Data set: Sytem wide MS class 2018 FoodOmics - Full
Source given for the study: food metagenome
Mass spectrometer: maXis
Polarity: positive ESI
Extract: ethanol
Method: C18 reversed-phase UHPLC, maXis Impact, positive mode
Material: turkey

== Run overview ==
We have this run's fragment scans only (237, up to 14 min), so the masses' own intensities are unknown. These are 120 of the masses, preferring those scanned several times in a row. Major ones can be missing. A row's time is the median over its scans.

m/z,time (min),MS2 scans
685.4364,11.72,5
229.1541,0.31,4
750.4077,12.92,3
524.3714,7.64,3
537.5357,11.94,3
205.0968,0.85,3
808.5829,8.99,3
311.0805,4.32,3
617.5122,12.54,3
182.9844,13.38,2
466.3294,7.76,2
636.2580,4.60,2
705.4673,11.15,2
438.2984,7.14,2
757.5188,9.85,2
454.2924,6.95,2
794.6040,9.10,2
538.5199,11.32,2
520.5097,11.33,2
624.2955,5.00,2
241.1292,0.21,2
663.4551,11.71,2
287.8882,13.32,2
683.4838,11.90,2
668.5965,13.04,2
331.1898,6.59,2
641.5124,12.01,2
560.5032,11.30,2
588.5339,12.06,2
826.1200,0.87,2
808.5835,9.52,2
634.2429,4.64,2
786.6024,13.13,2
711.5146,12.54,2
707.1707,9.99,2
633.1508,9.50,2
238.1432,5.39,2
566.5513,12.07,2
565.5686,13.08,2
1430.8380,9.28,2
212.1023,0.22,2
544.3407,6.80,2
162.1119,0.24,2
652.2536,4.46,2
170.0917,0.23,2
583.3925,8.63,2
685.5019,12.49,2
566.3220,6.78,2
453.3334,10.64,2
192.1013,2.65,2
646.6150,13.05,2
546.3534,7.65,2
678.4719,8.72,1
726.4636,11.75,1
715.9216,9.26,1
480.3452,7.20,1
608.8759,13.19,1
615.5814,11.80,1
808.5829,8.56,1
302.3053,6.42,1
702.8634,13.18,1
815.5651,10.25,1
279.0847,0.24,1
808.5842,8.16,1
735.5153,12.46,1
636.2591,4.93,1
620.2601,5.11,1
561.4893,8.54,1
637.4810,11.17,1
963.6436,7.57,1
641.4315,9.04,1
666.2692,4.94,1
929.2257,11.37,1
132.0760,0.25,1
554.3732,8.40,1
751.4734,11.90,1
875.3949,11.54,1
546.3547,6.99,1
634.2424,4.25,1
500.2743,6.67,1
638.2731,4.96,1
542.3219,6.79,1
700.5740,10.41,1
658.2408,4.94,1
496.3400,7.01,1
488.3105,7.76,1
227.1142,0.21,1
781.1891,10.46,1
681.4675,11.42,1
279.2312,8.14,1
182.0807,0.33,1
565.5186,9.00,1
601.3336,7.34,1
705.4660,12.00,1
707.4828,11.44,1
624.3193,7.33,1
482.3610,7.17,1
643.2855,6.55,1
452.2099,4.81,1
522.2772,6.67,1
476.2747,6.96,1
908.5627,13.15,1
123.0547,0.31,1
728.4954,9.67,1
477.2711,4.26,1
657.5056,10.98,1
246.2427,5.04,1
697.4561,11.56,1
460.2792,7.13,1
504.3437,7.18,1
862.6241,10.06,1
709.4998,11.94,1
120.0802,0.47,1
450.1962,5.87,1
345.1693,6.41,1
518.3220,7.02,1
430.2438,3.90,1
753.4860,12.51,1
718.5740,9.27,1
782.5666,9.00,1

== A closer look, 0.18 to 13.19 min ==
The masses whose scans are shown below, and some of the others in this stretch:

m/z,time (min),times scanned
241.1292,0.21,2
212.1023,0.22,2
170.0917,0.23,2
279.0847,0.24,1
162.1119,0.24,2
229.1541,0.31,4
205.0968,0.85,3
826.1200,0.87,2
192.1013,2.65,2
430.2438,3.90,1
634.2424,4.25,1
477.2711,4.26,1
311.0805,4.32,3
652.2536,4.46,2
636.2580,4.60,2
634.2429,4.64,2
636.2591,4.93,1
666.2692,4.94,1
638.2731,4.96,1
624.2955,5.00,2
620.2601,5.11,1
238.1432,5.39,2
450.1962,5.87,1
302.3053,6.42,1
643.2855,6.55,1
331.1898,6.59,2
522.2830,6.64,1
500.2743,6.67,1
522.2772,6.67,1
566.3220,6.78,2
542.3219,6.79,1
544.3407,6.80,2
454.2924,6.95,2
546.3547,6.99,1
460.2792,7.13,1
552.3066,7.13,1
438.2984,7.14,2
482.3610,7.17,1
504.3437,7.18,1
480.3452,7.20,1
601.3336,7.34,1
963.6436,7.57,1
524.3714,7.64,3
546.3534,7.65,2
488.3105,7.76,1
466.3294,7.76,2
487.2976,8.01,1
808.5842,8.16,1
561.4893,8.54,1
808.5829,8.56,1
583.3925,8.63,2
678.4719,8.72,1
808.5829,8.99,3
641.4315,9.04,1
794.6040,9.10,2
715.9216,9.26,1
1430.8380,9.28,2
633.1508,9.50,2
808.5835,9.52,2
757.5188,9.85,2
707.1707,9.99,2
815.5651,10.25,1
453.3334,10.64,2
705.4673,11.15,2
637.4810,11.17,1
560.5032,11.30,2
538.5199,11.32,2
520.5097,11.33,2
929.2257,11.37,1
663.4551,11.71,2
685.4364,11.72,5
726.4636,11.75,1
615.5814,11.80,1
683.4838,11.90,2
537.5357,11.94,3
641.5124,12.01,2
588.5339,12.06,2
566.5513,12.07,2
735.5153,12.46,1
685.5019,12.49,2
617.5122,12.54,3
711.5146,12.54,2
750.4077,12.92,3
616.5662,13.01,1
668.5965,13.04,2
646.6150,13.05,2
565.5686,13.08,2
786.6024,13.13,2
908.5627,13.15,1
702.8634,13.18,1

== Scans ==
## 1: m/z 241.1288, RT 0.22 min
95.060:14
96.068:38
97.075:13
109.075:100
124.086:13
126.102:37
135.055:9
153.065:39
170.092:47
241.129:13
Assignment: Putatively Anserine (C10H16N4O3, [M+H]+): Cn1cncc1CC(NC(=O)CCN)C(=O)O Stereochemistry is not determined. Compound class: Peptidomimetics.
Peak formulas, by exact mass: 95.060 = C5H7N2+ (*Cc1cncn1C); 97.075 = C5H9N2+ (*Cc1cncn1C); 109.075 = C6H9N2+; 124.086 = C6H10N3+; 126.102 = C6H12N3+; 135.055 = C7H7N2O+; 153.065 = C7H9N2O2+ (*C(Cc1cncn1C)C(=O)O); 170.092 = C7H12N3O2+ (*NC(Cc1cncn1C)C(=O)O); 241.129 = C10H17N4O3+ (precursor)

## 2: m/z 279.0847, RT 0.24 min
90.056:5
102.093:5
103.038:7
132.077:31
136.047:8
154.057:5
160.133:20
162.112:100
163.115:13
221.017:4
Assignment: Elutes with scan 1, and the two masses fit one molecule, C10H16N4O3, as [M+H]+ there and [M+K]+ here. The ion is then C10H16KN4O3+.

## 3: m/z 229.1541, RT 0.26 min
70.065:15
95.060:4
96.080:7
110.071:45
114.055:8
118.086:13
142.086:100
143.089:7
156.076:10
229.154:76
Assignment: [M]+ of C11H21N2O3, probably Tmap, CC(C(=O)N1CCCC1C(=O)[O-])[N+](C)(C)C. (p = 0.77).
Ranked candidates for C11H20N2O3 [M]+: Tmap, CC(C(=O)N1CCCC1C(=O)[O-])[N+](C)(C)C, p=77%; not listed, p=23%
Peak formulas, by exact mass: 70.065 = C4H8N+ pyrrolinium (proline/pyrrolidine immonium); 95.060 = C5H7N2+; 96.080 = C6H10N+; 114.055 = C5H8NO2+; 118.086 = C5H12NO2+; 142.086 = C7H12NO2+; 229.154 = C11H21N2O3+ (precursor)

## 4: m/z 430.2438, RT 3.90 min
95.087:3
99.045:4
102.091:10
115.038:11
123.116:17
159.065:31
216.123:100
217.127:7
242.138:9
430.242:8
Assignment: [M+H]+ of C21H35NO8, probably COC(=O)CCC(=O)OCCN1C(C)(C)CC(OC(=O)CCC(=O)OC)CC1(C)C. (p = 0.78).
Ranked candidates for C21H35NO8 [M+H]+: COC(=O)CCC(=O)OCCN1C(C)(C)CC(OC(=O)CCC(=O)OC)CC1(C)C, p=78%; not listed, p=22%
Peak formulas, by exact mass: 99.045 = C5H7O2+; 102.091 = C5H12NO+; 115.038 = C5H7O3+ (*C(=O)CCC(=O)OC); 123.116 = C9H15+; 159.065 = C7H11O4+ (*CCOC(=O)CCC(=O)OC); 216.123 = C10H18NO4+; 242.138 = C12H20NO4+; 430.242 = C21H36NO8+ (precursor)

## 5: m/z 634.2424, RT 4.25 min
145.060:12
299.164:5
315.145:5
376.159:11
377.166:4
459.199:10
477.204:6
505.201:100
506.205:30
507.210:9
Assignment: Best ion formula, uncertain: C30H40N3O10S+. This ion alone may not settle the call. (p = 0.61).
Peak formulas, by exact mass: 145.060 = C5H9N2O3+; 377.166 = C23H25N2OS+; 505.201 = C25H33N2O7S+

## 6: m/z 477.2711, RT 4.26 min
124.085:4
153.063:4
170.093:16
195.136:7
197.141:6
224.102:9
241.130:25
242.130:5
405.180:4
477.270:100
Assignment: Likely formula C24H36N4O6 ([M+H]+, ion C24H37N4O6+). (p = 0.73).
Peak formulas, by exact mass: 224.102 = C10H14N3O3+; 241.130 = C10H17N4O3+; 477.270 = C24H37N4O6+ (precursor)

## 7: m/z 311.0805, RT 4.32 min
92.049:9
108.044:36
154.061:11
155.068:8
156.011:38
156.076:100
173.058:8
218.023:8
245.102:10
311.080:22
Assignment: [M+H]+ of C12H14N4O4S, probably Sulfadimethoxine, COc1cc(NS(=O)(=O)c2ccc(N)cc2)nc(OC)n1. (p = 0.79).
Ranked candidates for C12H14N4O4S [M+H]+: Sulfadimethoxine, COc1cc(NS(=O)(=O)c2ccc(N)cc2)nc(OC)n1, p=79%; sulphamoprine, COc1cc(OC)nc(NS(=O)(=O)c2ccc(N)cc2)n1, p=9%; Sulfadoxine, COc1ncnc(NS(=O)(=O)c2ccc(N)cc2)c1OC, p=5%; not listed, p=7%
Peak formulas, by exact mass: 92.049 = C6H6N+ (*c1ccc(N)cc1); 108.044 = C6H6NO+; 154.061 = C6H8N3O2+ (*Nc1cc(OC)nc(OC)n1); 156.011 = C6H6NO2S+ (*S(=O)(=O)c1ccc(N)cc1); 156.076 = C6H10N3O2+ (*Nc1cc(OC)nc(OC)n1); 218.023 = C6H8N3O4S+ (*S(=O)(=O)Nc1cc(OC)nc(OC)n1); 245.102 = C12H13N4O2+; 311.080 = C12H15N4O4S+ (precursor)

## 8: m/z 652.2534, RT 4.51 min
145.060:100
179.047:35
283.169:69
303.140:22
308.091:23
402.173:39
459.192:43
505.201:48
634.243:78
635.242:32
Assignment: Likely formula C30H41N3O11S ([M+H]+, ion C30H42N3O11S+). (p = 0.75).
Peak formulas, by exact mass: 145.060 = C5H9N2O3+; 634.243 = C30H40N3O10S+

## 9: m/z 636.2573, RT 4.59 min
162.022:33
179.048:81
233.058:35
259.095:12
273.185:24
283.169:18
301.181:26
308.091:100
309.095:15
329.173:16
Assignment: Best ion formula, uncertain: C30H42N3O10S+. (p = 0.69). Likely class: Carboxylic acids and derivatives.
Ranked candidates for C30H41N3O10S [M+H]+: CC(C)c1cc2c(c(O)c1O)C13CCCC(C)(C)C1C(OC3=O)C2SCC(NC(=O)CCC(N)C(=O)O)C(=O)NCC(=O)O (in silico), p=7%; CC(C)c1cc2c(c(O)c1O)C13CCCC(C)(C)C1C(SCC(NC(=O)CCC(N)C(=O)O)C(=O)NCC(=O)O)C2OC3=O (in silico), p=4%; not listed, p=89%
Peak formulas, by exact mass: 162.022 = C5H8NO3S+; 273.185 = C18H25O2+

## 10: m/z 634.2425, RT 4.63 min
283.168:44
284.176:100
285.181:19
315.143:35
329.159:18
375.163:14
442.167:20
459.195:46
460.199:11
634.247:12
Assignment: Best ion formula, uncertain: C30H40N3O10S+. This ion alone may not settle the call. (p = 0.62).
Peak formulas, by exact mass: 284.176 = C17H22N3O+; 329.159 = C16H25O7+; 634.247 = C30H40N3O10S+ (precursor)

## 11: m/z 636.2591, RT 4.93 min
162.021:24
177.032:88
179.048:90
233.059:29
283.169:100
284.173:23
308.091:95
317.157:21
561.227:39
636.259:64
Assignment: Best ion formula, uncertain: C30H42N3O10S+. (p = 0.69). Likely class: Carboxylic acids and derivatives.
Peak formulas, by exact mass: 162.021 = C5H8NO3S+; 561.227 = C28H37N2O8S+; 636.259 = C30H42N3O10S+ (precursor)

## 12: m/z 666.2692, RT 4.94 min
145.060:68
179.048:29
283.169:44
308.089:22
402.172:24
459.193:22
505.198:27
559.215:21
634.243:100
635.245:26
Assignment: Neutral losses: CH4O to 634.243. Low-mass fragments fit 145.060 C5H9N2O3+. No formula scored well. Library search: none.

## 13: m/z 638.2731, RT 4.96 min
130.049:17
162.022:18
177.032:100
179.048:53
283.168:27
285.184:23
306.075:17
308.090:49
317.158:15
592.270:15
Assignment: Low-mass fragments fit 130.049 C5H8NO3+. No formula scored well. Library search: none.

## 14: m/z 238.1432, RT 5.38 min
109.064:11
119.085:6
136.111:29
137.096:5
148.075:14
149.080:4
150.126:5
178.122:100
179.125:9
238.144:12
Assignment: Likely formula C13H19NO3 ([M+H]+, ion C13H20NO3+). (p = 0.86).
Peak formulas, by exact mass: 109.064 = C7H9O+; 119.085 = C9H11+; 136.111 = C9H14N+; 137.096 = C9H13O+; 148.075 = C9H10NO+; 150.126 = C10H16N+; 178.122 = C11H16NO+; 238.144 = C13H20NO3+ (precursor)

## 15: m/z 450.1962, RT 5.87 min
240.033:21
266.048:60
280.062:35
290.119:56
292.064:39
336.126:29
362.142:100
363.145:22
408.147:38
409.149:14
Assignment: Best ion formula, uncertain: C23H32NO6S+. (p = 0.75).
Peak formulas, by exact mass: 240.033 = C10H10NO4S+; 266.048 = C12H12NO4S+; 280.062 = C13H14NO4S+; 290.119 = C16H20NO2S+; 292.064 = C14H14NO4S+; 336.126 = C17H22NO4S+; 362.142 = C19H24NO4S+; 408.147 = C20H26NO6S+

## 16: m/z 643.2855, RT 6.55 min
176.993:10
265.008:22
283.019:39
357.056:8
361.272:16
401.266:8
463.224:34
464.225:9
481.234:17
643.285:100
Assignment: A weak lead: LPI 20:4, C29H49O12P, [M+Na]+. (p = 0.57).
Peak formulas, by exact mass: 176.993 = C3H7NaO5P+; 265.008 = C6H11NaO8P+; 463.224 = C23H37NaO6P+; 643.285 = C29H49NaO12P+ (precursor)

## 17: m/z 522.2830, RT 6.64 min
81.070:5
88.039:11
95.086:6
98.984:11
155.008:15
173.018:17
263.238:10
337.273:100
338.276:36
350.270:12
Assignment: Probably LPS 18:2, C24H44NO9P, as [M+H]+. (p = 0.72).
Peak formulas, by exact mass: 81.070 = C6H9+; 88.039 = C3H6NO2+; 95.086 = C7H11+; 98.984 = H4O4P+; 263.238 = C18H31O+; 337.273 = C21H37O3+; 350.270 = C21H36NO3+

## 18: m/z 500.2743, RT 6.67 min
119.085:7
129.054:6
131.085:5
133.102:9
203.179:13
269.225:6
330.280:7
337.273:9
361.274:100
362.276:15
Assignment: Probably LPE 18:2, C23H44NO7P, as [M+Na]+. A better scan would help confirm this. (p = 0.84).
Peak formulas, by exact mass: 119.085 = C9H11+; 129.054 = C6H9O3+; 131.085 = C10H11+; 133.102 = C10H13+; 203.179 = C15H23+; 269.225 = C20H29+; 330.280 = C22H36NO+; 337.273 = C21H37O3+

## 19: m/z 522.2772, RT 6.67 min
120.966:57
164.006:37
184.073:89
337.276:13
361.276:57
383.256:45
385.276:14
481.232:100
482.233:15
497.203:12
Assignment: No formula scored well. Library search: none.

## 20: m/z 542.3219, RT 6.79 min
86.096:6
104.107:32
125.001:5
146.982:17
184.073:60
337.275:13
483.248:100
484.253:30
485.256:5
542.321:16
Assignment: Probably LPC 18:2, C26H50NO7P, as [M+Na]+. (p = 0.81).
Peak formulas, by exact mass: 86.096 = C5H12N+; 104.107 = C5H14NO+; 146.982 = C2H5NaO4P+; 483.248 = C23H41NaO7P+; 542.321 = C26H50NNaO7P+ (precursor)

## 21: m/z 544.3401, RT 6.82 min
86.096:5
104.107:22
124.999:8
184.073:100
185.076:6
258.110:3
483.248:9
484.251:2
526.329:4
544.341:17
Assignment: lysophosphatidylcholine; LPC 20:4; C28H50NO7P; [M+H]+. The chain is known only by its carbons and double bonds.
Peak formulas, by exact mass: 86.096 = C5H12N+; 104.107 = C5H14NO+; 124.999 = C2H6O4P+; 184.073 = C5H15NO4P+; 544.341 = C28H51NO7P+ (precursor)

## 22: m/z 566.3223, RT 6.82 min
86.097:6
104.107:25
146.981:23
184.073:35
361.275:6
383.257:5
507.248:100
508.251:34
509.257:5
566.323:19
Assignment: Comes out with scan 21, and the two masses fit one molecule, C28H50NO7P, as [M+H]+ there and [M+Na]+ here. A weak lead: LPC 20:4, C28H50NO7P, [M+Na]+. (p = 0.57).
Peak formulas, by exact mass: 86.097 = C5H12N+; 104.107 = C5H14NO+; 146.981 = C2H5NaO4P+; 507.248 = C25H41NaO7P+; 566.323 = C28H50NNaO7P+ (precursor)

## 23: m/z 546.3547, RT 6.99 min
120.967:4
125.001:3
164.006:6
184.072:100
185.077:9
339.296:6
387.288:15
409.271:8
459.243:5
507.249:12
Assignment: Likely formula C28H52NO7P ([M+H]+, ion C28H53NO7P+). (p = 0.93). Likely class: Glycerophospholipids.
Peak formulas, by exact mass: 120.967 = C2H2O4P+; 184.072 = C5H15NO4P+; 387.288 = C25H39O3+

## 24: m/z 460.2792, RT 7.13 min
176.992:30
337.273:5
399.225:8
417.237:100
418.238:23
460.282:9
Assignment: A weak lead: LPE O-16:1, C21H44NO6P, [M+Na]+. (p = 0.54).
Peak formulas, by exact mass: 176.992 = C3H7NaO5P+; 399.225 = C19H37NaO5P+; 417.237 = C19H39NaO6P+; 460.282 = C21H44NNaO6P+ (precursor)

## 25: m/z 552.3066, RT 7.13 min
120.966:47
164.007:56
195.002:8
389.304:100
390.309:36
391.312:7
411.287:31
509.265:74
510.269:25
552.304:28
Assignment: Probably LPE 22:4, C27H48NO7P, as [M+Na]+. (p = 0.89).
Peak formulas, by exact mass: 164.007 = C2H8NNaO4P+; 195.002 = C3H9NaO6P+; 509.265 = C25H43NaO7P+; 552.304 = C27H48NNaO7P+ (precursor)

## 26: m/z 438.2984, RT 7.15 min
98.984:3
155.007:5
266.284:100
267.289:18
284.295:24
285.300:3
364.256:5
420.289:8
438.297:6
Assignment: Elutes with scan 24, and together they fit one molecule, C21H44NO6P, as [M+Na]+ there and [M+H]+ here. Lipid LPE O-16:1 (C21H44NO6P, [M+H]+), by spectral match. Double-bond position and branching are not determined. (ether lysophosphatidylethanolamine).
Peak formulas, by exact mass: 98.984 = H4O4P+; 266.284 = C18H36N+; 284.295 = C18H38NO+; 420.289 = C21H43NO5P+; 438.297 = C21H45NO6P+ (precursor)

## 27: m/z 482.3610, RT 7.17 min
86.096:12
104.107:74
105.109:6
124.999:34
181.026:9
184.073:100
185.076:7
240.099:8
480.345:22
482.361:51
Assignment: Tentative: LPC O-16:0 (C24H52NO6P, [M+H]+). Branching and the place of the chain on the backbone are not determined.
Peak formulas, by exact mass: 86.096 = C5H12N+; 104.107 = C5H14NO+; 124.999 = C2H6O4P+; 184.073 = C5H15NO4P+; 482.361 = C24H53NO6P+ (precursor)

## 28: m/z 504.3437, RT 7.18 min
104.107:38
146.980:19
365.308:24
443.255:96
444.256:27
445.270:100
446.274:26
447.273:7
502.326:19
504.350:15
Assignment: Appears at about the same time as scan 27, and the two masses fit one molecule, C24H52NO6P, as [M+H]+ there and [M+Na]+ here. A weak lead: LPC O-16:0, C24H52NO6P, [M+Na]+.

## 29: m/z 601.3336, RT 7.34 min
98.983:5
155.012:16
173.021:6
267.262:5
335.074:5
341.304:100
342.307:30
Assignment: Probably LPI 18:0, C27H53O12P, as [M+H]+. (p = 0.78).
Peak formulas, by exact mass: 173.021 = C3H10O6P+; 335.074 = C9H20O11P+; 341.304 = C21H41O3+

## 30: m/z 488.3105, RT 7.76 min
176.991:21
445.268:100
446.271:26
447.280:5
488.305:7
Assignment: A weak lead: LPE O-18:1, C23H48NO6P, [M+Na]+. A better scan would help confirm this. (p = 0.66).
Peak formulas, by exact mass: 176.991 = C3H7NaO5P+; 445.268 = C21H43NaO6P+; 488.305 = C23H48NNaO6P+ (precursor)

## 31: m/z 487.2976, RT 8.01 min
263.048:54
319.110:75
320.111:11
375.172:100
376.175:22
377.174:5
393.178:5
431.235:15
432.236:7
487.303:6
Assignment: Tentatively CC(C)(C)c1cc2c(c(C(C)(C)C)c1)OP(=O)(O)Oc1c(cc(C(C)(C)C)cc1C(C)(C)C)C2 (C29H43O4P, [M+H]+). (p = 0.53).
Ranked candidates for C29H43O4P [M+H]+: CC(C)(C)c1cc2c(c(C(C)(C)C)c1)OP(=O)(O)Oc1c(cc(C(C)(C)C)cc1C(C)(C)C)C2, p=53%; CC(C)(C)c1ccc2c(C(C)(C)C)c1Cc1c(C(C)(C)C)ccc(c1C(C)(C)C)OP(=O)(O)O2, p=4%; COP1(=O)Oc2c(cc(C(C)(C)C)cc2C(C)(C)C)-c2cc(C(C)(C)C)cc(C(C)(C)C)c2O1, p=4%; CC(C)(C)c1cc2c(c(C(C)(C)C)c1)Cc1c(cc(C(C)(C)C)cc1C(C)(C)C)OP(=O)(O)O2, p=4%; not listed, p=35%
Peak formulas, by exact mass: 319.110 = C17H20O4P+; 375.172 = C21H28O4P+; 431.235 = C25H36O4P+

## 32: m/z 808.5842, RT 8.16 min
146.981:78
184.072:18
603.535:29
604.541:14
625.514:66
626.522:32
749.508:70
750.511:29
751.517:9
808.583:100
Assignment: Likely formula C44H84NO8P ([M+Na]+, ion C44H84NNaO8P+). (p = 0.70). Likely class: Glycerophospholipids.
Peak formulas, by exact mass: 146.981 = C2H5NaO4P+; 749.508 = C41H75NaO8P+; 808.583 = C44H84NNaO8P+ (precursor)

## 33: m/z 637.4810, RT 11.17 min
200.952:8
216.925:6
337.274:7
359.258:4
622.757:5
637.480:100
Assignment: Best ion formula, uncertain: C39H66NaO5+.

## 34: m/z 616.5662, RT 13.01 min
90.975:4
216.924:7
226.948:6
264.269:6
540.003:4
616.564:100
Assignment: Likely inorganic or metal-containing ion. (p = 0.80)

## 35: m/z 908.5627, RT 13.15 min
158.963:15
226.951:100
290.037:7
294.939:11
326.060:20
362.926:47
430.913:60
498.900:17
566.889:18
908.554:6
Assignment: Ion formula C47H84NNaO12P+; adduct and structure open. This ion alone may not settle the call. Much of the strong signal is not assigned to this ion.

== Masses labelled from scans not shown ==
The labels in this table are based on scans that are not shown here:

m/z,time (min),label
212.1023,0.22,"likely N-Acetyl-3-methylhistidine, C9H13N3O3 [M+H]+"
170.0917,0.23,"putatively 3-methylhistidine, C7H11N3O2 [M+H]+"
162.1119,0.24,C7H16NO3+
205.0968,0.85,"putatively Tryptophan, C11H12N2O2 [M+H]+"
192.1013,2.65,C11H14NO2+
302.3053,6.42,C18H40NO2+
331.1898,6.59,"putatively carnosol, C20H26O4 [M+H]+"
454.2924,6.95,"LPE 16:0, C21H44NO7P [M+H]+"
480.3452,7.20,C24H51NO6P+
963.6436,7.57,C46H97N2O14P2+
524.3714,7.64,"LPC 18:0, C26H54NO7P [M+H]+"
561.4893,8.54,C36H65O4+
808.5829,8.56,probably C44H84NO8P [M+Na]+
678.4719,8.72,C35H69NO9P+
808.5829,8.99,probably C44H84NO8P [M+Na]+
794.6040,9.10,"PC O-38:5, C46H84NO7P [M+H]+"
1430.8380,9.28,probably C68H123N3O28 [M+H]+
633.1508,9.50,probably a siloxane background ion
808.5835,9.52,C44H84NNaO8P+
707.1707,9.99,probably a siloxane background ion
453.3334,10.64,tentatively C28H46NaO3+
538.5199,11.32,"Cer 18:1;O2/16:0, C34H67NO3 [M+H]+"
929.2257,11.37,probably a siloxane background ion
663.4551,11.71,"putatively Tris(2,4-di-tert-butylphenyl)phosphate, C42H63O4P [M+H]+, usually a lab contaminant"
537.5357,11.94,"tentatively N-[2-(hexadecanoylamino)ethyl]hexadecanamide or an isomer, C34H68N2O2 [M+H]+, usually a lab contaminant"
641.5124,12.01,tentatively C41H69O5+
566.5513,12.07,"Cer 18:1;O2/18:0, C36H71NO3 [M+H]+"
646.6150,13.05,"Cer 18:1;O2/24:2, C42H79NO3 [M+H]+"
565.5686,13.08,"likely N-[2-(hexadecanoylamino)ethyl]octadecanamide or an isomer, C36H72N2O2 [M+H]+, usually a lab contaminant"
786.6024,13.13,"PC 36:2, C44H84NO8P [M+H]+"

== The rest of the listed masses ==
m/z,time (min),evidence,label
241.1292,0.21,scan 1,"putatively Anserine, C10H16N4O3 [M+H]+"
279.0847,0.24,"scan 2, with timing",probably [M+K]+ of the molecule that gives 241.1292 (putatively Anserine)
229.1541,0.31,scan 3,"likely Tmap, C11H21N2O3 [M]+"
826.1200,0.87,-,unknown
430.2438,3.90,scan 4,"likely COC(=O)CCC(=O)OCCN1C(C)(C)CC(OC(=O)CCC(=O)OC)CC1(C)C, C21H35NO8 [M+H]+, usually a lab contaminant"
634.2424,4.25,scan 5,tentatively C30H40N3O10S+
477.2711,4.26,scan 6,probably C24H36N4O6 [M+H]+
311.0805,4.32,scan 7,"likely Sulfadimethoxine, C12H14N4O4S [M+H]+, often an added standard"
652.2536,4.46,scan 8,probably C30H41N3O11S [M+H]+
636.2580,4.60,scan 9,tentatively C30H42N3O10S+
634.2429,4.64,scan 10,tentatively C30H40N3O10S+
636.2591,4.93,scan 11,tentatively C30H42N3O10S+
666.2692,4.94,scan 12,unknown
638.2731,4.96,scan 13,unknown
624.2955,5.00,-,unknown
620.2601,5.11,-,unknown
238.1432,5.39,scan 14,probably C13H19NO3 [M+H]+
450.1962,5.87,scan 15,tentatively C23H32NO6S+
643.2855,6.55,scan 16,"tentatively LPI 20:4, C29H49O12P [M+Na]+"
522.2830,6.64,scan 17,"likely LPS 18:2, C24H44NO9P [M+H]+"
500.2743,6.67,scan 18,"likely LPE 18:2, C23H44NO7P [M+Na]+"
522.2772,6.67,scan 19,unknown
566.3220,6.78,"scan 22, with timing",probably [M+Na]+ of the molecule that gives 544.3407 (LPC 20:4)
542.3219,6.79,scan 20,"likely LPC 18:2, C26H50NO7P [M+Na]+"
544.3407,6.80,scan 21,"LPC 20:4, C28H50NO7P [M+H]+"
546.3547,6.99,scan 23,probably C28H52NO7P [M+H]+
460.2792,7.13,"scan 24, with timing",probably [M+Na]+ of the molecule that gives 438.2984 (putatively LPE O-16:1)
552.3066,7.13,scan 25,"likely LPE 22:4, C27H48NO7P [M+Na]+"
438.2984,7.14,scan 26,"putatively LPE O-16:1, C21H44NO6P [M+H]+"
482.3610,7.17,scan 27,"tentatively LPC O-16:0 or an isomer, C24H52NO6P [M+H]+"
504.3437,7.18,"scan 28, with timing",probably [M+Na]+ of the molecule that gives 482.3610 (tentatively LPC O-16:0 or an isomer)
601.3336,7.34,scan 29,"likely LPI 18:0, C27H53O12P [M+H]+"
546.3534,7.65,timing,probably [M+Na]+ of the molecule that gives 524.3714 (LPC 18:0)
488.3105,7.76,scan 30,"tentatively LPE O-18:1, C23H48NO6P [M+Na]+"
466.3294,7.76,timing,probably [M+H]+ of the molecule that gives 488.3105 (tentatively LPE O-18:1)
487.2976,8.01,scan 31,"tentatively CC(C)(C)c1cc2c(c(C(C)(C)C)c1)OP(=O)(O)Oc1c(cc(C(C)(C)C)cc1C(C)(C)C)C2, C29H43O4P [M+H]+, usually a lab contaminant"
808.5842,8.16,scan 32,probably C44H84NO8P [M+Na]+
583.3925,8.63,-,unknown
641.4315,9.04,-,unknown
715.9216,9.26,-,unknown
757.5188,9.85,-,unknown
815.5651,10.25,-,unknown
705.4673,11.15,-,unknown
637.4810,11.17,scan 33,tentatively C39H66NaO5+
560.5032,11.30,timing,probably [M+Na]+ of the molecule that gives 538.5199 (Cer 18:1;O2/16:0)
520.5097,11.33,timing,probably [M+H-H2O]+ of the molecule that gives 538.5199 (Cer 18:1;O2/16:0)
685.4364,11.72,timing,"probably [M+Na]+ of the molecule that gives 663.4551 (putatively Tris(2,4-di-tert-butylphenyl)phosphate), usually a lab contaminant"
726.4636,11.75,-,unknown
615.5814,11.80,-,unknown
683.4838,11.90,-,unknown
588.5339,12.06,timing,probably [M+Na]+ of the molecule that gives 566.5513 (Cer 18:1;O2/18:0)
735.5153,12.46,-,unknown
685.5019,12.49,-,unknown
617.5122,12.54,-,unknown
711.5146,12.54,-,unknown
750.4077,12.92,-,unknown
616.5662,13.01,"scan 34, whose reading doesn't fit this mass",unknown
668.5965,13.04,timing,probably [M+Na]+ of the molecule that gives 646.6150 (Cer 18:1;O2/24:2)
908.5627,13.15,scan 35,probably C47H84NNaO12P+ (the spectrum may be mixed)
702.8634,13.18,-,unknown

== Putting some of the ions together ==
- At 0.21 min, 2 masses probably come from one molecule, putatively Anserine (C10H16N4O3): 241.1292 [M+H]+ and 279.0847 [M+K]+.
- At 6.80 min, 2 masses probably come from one molecule, LPC 20:4 (C28H50NO7P): 544.3407 [M+H]+ and 566.3220 [M+Na]+.
- At 7.14 min, 2 masses probably come from one molecule, putatively LPE O-16:1 (C21H44NO6P): 438.2984 [M+H]+ and 460.2792 [M+Na]+.
- At 7.17 min, 2 masses probably come from one molecule, tentatively LPC O-16:0 or an isomer (C24H52NO6P): 482.3610 [M+H]+ and 504.3437 [M+Na]+.
- At 7.64 min, 2 masses probably come from one molecule, LPC 18:0 (C26H54NO7P): 524.3714 [M+H]+ and 546.3534 [M+Na]+.
- At 7.76 min, 2 masses probably come from one molecule, tentatively LPE O-18:1 (C23H48NO6P): 488.3105 [M+Na]+ and 466.3294 [M+H]+.
- At 11.32 min, 3 masses probably come from one molecule, Cer 18:1;O2/16:0 (C34H67NO3): 538.5199 [M+H]+, 560.5032 [M+Na]+ and 520.5097 [M+H-H2O]+.
- At 11.71 min, 2 masses probably come from one molecule, putatively Tris(2,4-di-tert-butylphenyl)phosphate (C42H63O4P), usually a lab contaminant: 663.4551 [M+H]+ and 685.4364 [M+Na]+.
- At 12.07 min, 2 masses probably come from one molecule, Cer 18:1;O2/18:0 (C36H71NO3): 566.5513 [M+H]+ and 588.5339 [M+Na]+.
- At 13.05 min, 2 masses probably come from one molecule, Cer 18:1;O2/24:2 (C42H79NO3): 646.6150 [M+H]+ and 668.5965 [M+Na]+.